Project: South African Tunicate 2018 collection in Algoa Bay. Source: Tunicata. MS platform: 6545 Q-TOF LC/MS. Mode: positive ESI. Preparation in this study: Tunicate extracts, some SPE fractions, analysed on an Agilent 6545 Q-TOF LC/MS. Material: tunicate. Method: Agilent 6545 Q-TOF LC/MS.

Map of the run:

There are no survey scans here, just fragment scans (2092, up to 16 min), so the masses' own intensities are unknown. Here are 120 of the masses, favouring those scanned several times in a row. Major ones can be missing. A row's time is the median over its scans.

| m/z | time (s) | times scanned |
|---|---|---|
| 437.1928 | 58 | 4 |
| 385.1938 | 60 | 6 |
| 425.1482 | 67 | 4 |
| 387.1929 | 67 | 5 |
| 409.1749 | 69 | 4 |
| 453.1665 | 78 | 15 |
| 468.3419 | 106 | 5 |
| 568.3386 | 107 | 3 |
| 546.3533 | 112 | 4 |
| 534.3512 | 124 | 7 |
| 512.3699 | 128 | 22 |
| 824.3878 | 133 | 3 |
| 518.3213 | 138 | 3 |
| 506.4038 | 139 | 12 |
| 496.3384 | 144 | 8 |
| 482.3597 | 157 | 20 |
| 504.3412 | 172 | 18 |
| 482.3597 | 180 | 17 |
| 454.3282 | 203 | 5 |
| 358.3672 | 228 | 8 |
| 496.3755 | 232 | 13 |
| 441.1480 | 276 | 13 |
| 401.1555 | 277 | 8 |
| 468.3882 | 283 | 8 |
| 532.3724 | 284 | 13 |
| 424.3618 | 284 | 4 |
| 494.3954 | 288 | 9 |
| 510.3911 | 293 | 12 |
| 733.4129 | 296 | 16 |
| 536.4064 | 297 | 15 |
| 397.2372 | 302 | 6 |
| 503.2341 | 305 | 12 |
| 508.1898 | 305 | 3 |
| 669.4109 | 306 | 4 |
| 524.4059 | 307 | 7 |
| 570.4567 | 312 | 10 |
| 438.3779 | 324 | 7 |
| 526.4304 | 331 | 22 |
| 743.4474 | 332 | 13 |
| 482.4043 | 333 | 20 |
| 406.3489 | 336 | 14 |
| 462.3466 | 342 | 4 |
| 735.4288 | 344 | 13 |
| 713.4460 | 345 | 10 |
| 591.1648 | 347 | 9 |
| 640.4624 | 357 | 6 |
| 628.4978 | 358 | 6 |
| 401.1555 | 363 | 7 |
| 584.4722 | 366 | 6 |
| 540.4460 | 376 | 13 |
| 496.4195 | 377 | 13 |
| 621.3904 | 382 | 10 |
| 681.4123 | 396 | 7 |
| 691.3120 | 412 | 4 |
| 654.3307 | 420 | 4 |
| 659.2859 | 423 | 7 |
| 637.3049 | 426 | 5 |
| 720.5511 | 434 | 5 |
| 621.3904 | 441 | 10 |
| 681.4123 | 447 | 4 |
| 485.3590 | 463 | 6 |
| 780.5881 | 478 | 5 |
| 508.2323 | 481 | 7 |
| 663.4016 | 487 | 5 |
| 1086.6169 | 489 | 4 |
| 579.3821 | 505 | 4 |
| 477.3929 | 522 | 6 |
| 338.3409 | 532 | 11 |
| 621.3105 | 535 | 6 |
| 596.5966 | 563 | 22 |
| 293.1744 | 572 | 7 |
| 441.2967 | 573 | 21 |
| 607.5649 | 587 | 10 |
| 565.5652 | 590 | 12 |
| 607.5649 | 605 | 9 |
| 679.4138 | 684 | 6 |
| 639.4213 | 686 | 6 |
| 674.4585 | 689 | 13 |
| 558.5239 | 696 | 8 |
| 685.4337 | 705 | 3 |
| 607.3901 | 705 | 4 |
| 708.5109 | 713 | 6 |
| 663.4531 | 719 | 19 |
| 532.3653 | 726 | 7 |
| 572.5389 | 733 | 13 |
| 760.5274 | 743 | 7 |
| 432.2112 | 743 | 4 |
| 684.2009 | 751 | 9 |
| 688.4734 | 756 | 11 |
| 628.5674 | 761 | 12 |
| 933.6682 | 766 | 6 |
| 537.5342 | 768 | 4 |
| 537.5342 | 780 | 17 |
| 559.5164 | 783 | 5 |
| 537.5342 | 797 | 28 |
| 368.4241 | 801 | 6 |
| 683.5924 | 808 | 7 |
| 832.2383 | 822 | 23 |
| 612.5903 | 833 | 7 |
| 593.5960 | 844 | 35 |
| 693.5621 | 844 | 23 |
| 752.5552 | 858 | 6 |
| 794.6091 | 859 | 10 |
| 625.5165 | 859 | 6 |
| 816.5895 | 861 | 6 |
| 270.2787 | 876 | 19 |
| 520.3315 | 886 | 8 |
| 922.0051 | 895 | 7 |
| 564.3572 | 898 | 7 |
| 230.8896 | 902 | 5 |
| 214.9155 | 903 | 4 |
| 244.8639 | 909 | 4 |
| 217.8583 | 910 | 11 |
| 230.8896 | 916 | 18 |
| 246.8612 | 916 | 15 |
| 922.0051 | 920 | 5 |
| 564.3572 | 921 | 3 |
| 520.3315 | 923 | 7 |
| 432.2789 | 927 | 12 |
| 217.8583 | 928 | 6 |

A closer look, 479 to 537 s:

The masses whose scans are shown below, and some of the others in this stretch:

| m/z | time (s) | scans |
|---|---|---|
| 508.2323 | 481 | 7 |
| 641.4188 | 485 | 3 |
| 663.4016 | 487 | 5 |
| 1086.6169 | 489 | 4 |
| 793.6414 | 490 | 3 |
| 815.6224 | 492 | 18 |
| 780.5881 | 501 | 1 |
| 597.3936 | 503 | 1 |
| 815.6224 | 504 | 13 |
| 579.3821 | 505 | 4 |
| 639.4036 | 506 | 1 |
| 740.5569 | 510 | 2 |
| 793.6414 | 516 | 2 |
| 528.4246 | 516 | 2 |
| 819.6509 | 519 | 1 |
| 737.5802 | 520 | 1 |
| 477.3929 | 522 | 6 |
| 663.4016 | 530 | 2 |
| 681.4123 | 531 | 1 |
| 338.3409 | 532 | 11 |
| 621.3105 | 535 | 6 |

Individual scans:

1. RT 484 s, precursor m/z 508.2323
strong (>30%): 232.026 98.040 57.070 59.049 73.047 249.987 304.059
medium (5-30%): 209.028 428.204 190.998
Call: By mass alone: 59.049 C3H7O+, 57.070 C4H9+.

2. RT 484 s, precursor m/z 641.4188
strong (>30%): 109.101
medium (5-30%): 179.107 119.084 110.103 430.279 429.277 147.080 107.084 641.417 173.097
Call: Assigned ions: 429.277 C30H37O2+, 179.107 C11H15O2+, 109.101 C8H13+. Tentatively Fucoxanthin, CC(=O)OC1CC(C)(C)C(=C=CC(C)=CC=CC(C)=CC=CC=C(C)C=CC=C(C)C(=O)CC23OC2(C)CC(O)CC3(C)C)C(C)(O)C1 (C42H58O6, [M+H-H2O]+). Confidence 0.57.
Candidates for C42H58O6 [M+H-H2O]+, with the chance of each:
  57% Fucoxanthin, CC(=O)OC1CC(C)(C)C(=C=CC(C)=CC=CC(C)=CC=CC=C(C)C=CC=C(C)C(=O)CC23OC2(C)CC(O)CC3(C)C)C(C)(O)C1
  43% not listed

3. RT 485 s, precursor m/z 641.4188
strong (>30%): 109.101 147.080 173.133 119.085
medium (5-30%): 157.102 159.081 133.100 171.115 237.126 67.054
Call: By mass alone: 173.133 C13H17+, 157.102 C12H13+, 119.085 C9H11+, 109.101 C8H13+, 67.054 C5H7+.

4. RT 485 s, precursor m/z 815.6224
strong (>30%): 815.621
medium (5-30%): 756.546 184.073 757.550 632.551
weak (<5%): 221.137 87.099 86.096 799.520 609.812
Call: Tentative composition C43H89N2NaO8P+. Another ion of the same compound would help confirm this.

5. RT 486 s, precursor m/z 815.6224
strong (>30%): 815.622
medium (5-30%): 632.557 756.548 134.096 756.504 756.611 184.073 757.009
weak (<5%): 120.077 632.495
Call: Precursor loses C3H9N to 756.548. By mass alone: 134.096 C9H12N+.

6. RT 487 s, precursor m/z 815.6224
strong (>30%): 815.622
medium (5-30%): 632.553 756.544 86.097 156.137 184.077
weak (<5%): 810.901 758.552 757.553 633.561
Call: Tentative composition C43H89N2NaO8P+. Another ion of the same compound would help confirm this.

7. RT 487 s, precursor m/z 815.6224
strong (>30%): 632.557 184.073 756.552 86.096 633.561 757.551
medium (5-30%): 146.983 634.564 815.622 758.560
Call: Tentative composition C43H89N2NaO8P+. Another ion of the same compound would help confirm this. Confidence 0.83.

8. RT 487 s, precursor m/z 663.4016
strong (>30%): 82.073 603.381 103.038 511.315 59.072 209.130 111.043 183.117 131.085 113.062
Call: Precursor loses C2H4O2 to 603.381. By mass alone: 131.085 C10H11+, 103.038 C4H7O3+.

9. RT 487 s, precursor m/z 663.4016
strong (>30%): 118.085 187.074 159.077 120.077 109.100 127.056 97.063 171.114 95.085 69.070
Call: By mass alone: 95.085 C7H11+, 69.070 C5H9+.

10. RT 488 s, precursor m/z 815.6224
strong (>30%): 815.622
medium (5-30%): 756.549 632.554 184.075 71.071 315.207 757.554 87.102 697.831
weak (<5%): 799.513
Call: Tentative composition C43H89N2NaO8P+. Another ion of the same compound would help confirm this. Confidence 0.88.

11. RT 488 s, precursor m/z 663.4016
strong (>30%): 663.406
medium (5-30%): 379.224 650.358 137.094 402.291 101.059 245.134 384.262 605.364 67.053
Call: Unknown.

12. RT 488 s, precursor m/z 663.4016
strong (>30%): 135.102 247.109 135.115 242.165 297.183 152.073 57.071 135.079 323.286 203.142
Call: By mass alone: 135.102 C6H15O3+, 57.071 C4H9+.

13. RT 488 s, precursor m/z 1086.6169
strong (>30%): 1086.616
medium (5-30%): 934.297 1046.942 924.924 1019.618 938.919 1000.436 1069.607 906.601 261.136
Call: Tentative composition C51H88N7O18+. This scan alone may not settle the call.

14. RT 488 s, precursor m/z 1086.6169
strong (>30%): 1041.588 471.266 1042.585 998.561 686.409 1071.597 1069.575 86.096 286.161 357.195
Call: C51H88N7O18+; most likely C51H84N6O18 as [M+NH4]+. No structure assigned. This scan alone may not settle the call. Confidence 0.80.

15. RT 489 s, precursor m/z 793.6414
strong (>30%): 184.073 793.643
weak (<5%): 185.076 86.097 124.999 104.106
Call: C43H90N2O8P+; most likely C43H86NO8P as [M+NH4]+. No structure assigned. Confidence 0.92.

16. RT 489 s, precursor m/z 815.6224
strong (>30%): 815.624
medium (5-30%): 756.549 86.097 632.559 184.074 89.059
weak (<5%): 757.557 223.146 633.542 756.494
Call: Tentative composition C43H89N2NaO8P+. Another ion of the same compound would help confirm this. Confidence 0.88.

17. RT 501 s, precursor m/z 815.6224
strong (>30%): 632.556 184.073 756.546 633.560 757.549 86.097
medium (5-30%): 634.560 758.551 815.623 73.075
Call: Tentative composition C43H89N2NaO8P+. Another ion of the same compound would help confirm this. Confidence 0.79.

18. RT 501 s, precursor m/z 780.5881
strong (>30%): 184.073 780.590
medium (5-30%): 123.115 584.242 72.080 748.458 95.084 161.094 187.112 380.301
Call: Tentative composition C45H83NO7P+. Confidence 0.75. Likely class: Glycerophospholipids.

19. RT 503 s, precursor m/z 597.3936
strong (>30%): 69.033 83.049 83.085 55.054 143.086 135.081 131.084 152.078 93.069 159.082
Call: Tentative composition C40H53O4+. Confidence 0.69.

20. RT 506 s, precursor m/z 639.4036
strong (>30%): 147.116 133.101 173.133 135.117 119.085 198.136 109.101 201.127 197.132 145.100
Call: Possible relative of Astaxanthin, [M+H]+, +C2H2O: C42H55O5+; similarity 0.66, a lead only. By mass alone: 173.133 C13H17+, 147.116 C11H15+, 135.117 C10H15+, 133.101 C10H13+, 119.085 C9H11+.

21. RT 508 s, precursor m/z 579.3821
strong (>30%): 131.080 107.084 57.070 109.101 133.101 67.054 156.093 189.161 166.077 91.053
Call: By mass alone: 133.101 C10H13+, 109.101 C8H13+, 67.054 C5H7+, 57.070 C4H9+.

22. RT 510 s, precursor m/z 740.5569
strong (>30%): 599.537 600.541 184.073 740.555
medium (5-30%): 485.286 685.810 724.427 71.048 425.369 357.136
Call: Tentative composition C42H79NO7P+. Confidence 0.88. Likely class: Glycerophospholipids.

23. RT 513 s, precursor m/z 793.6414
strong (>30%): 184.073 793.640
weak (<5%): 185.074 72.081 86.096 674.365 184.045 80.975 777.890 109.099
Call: C43H90N2O8P+; most likely C43H86NO8P as [M+NH4]+. No structure assigned. Confidence 0.92.

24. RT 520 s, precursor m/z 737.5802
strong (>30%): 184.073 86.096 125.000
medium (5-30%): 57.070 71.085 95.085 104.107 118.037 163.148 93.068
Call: Tentative composition C39H82N2O8P+. Confidence 0.75. Likely class: Glycerophospholipids.

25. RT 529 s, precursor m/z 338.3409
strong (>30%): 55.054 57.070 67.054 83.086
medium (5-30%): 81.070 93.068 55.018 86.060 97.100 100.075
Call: C22H44NO+; most likely C22H43NO as [M+H]+. No structure assigned. Confidence 0.76.

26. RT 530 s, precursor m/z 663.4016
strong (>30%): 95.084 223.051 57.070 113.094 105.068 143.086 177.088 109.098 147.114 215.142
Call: By mass alone: 57.070 C4H9+.

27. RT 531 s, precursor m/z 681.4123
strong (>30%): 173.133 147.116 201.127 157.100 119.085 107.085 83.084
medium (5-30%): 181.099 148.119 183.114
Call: By mass alone: 173.133 C13H17+, 157.100 C12H13+, 147.116 C11H15+, 119.085 C9H11+, 107.085 C8H11+.

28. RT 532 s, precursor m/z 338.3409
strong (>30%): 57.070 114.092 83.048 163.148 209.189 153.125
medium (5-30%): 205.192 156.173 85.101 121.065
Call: Fragments: 114.092 C6H12NO+, 57.070 C4H9+. The ion is C22H44NO+.

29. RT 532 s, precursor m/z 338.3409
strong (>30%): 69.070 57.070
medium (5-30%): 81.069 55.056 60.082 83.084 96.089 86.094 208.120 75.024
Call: Fragment formulas: 81.069 C6H9+, 69.070 C5H9+, 60.082 C3H10N+, 57.070 C4H9+. C22H44NO+; most likely C22H43NO as [M+H]+. No structure assigned. Confidence 0.74.

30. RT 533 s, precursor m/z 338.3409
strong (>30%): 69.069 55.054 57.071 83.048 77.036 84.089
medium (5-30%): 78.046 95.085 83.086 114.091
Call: C22H44NO+; most likely C22H43NO as [M+H]+. No structure assigned. Confidence 0.85.

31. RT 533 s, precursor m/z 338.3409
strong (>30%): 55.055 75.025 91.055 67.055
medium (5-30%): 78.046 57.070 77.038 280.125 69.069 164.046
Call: Fragment formulas: 91.055 C7H7+, 67.055 C5H7+, 57.070 C4H9+, 55.055 C4H7+. Tentative composition C22H44NO+. Confidence 0.79.

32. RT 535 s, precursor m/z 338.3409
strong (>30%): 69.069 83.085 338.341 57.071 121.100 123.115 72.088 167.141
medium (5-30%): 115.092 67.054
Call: Likely the lipid FA 22:1 amide (C22H43NO, [M+H]+).

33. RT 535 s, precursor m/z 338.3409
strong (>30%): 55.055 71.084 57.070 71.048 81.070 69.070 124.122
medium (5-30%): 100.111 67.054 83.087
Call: C22H44NO+; most likely C22H43NO as [M+H]+. No structure assigned. Confidence 0.91. Likely class: Fatty Acyls. This scan alone may not settle the call.

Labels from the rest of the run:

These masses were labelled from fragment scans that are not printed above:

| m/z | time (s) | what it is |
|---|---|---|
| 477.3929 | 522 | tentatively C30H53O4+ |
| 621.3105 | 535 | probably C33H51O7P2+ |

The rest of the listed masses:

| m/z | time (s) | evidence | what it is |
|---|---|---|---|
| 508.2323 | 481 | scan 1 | unlabelled |
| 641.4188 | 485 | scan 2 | tentatively Fucoxanthin, C42H58O6 [M+H-H2O]+ |
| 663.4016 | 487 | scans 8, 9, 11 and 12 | unlabelled |
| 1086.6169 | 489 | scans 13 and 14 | probably C51H84N6O18 [M+NH4]+ |
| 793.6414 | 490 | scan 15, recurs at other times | probably C43H86NO8P [M+NH4]+ (perhaps background, or a peak's tail) |
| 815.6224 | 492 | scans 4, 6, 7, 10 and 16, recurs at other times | tentatively C43H89N2NaO8P+ (perhaps background, or a peak's tail) |
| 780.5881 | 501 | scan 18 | tentatively C45H83NO7P+ |
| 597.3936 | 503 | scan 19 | tentatively C40H53O4+ |
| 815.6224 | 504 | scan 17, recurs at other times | tentatively C43H89N2NaO8P+ (perhaps background, or a peak's tail) |
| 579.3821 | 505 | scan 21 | unlabelled |
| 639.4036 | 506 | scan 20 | unlabelled |
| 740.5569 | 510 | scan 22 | tentatively C42H79NO7P+ |
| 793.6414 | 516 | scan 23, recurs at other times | probably C43H86NO8P [M+NH4]+ (perhaps background, or a peak's tail) |
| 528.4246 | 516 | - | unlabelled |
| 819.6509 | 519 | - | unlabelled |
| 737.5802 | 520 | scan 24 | tentatively C39H82N2O8P+ |
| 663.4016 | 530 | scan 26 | unlabelled |
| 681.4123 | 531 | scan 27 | unlabelled |
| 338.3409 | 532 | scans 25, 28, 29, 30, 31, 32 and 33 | likely FA 22:1 amide, C22H43NO [M+H]+, usually a lab contaminant |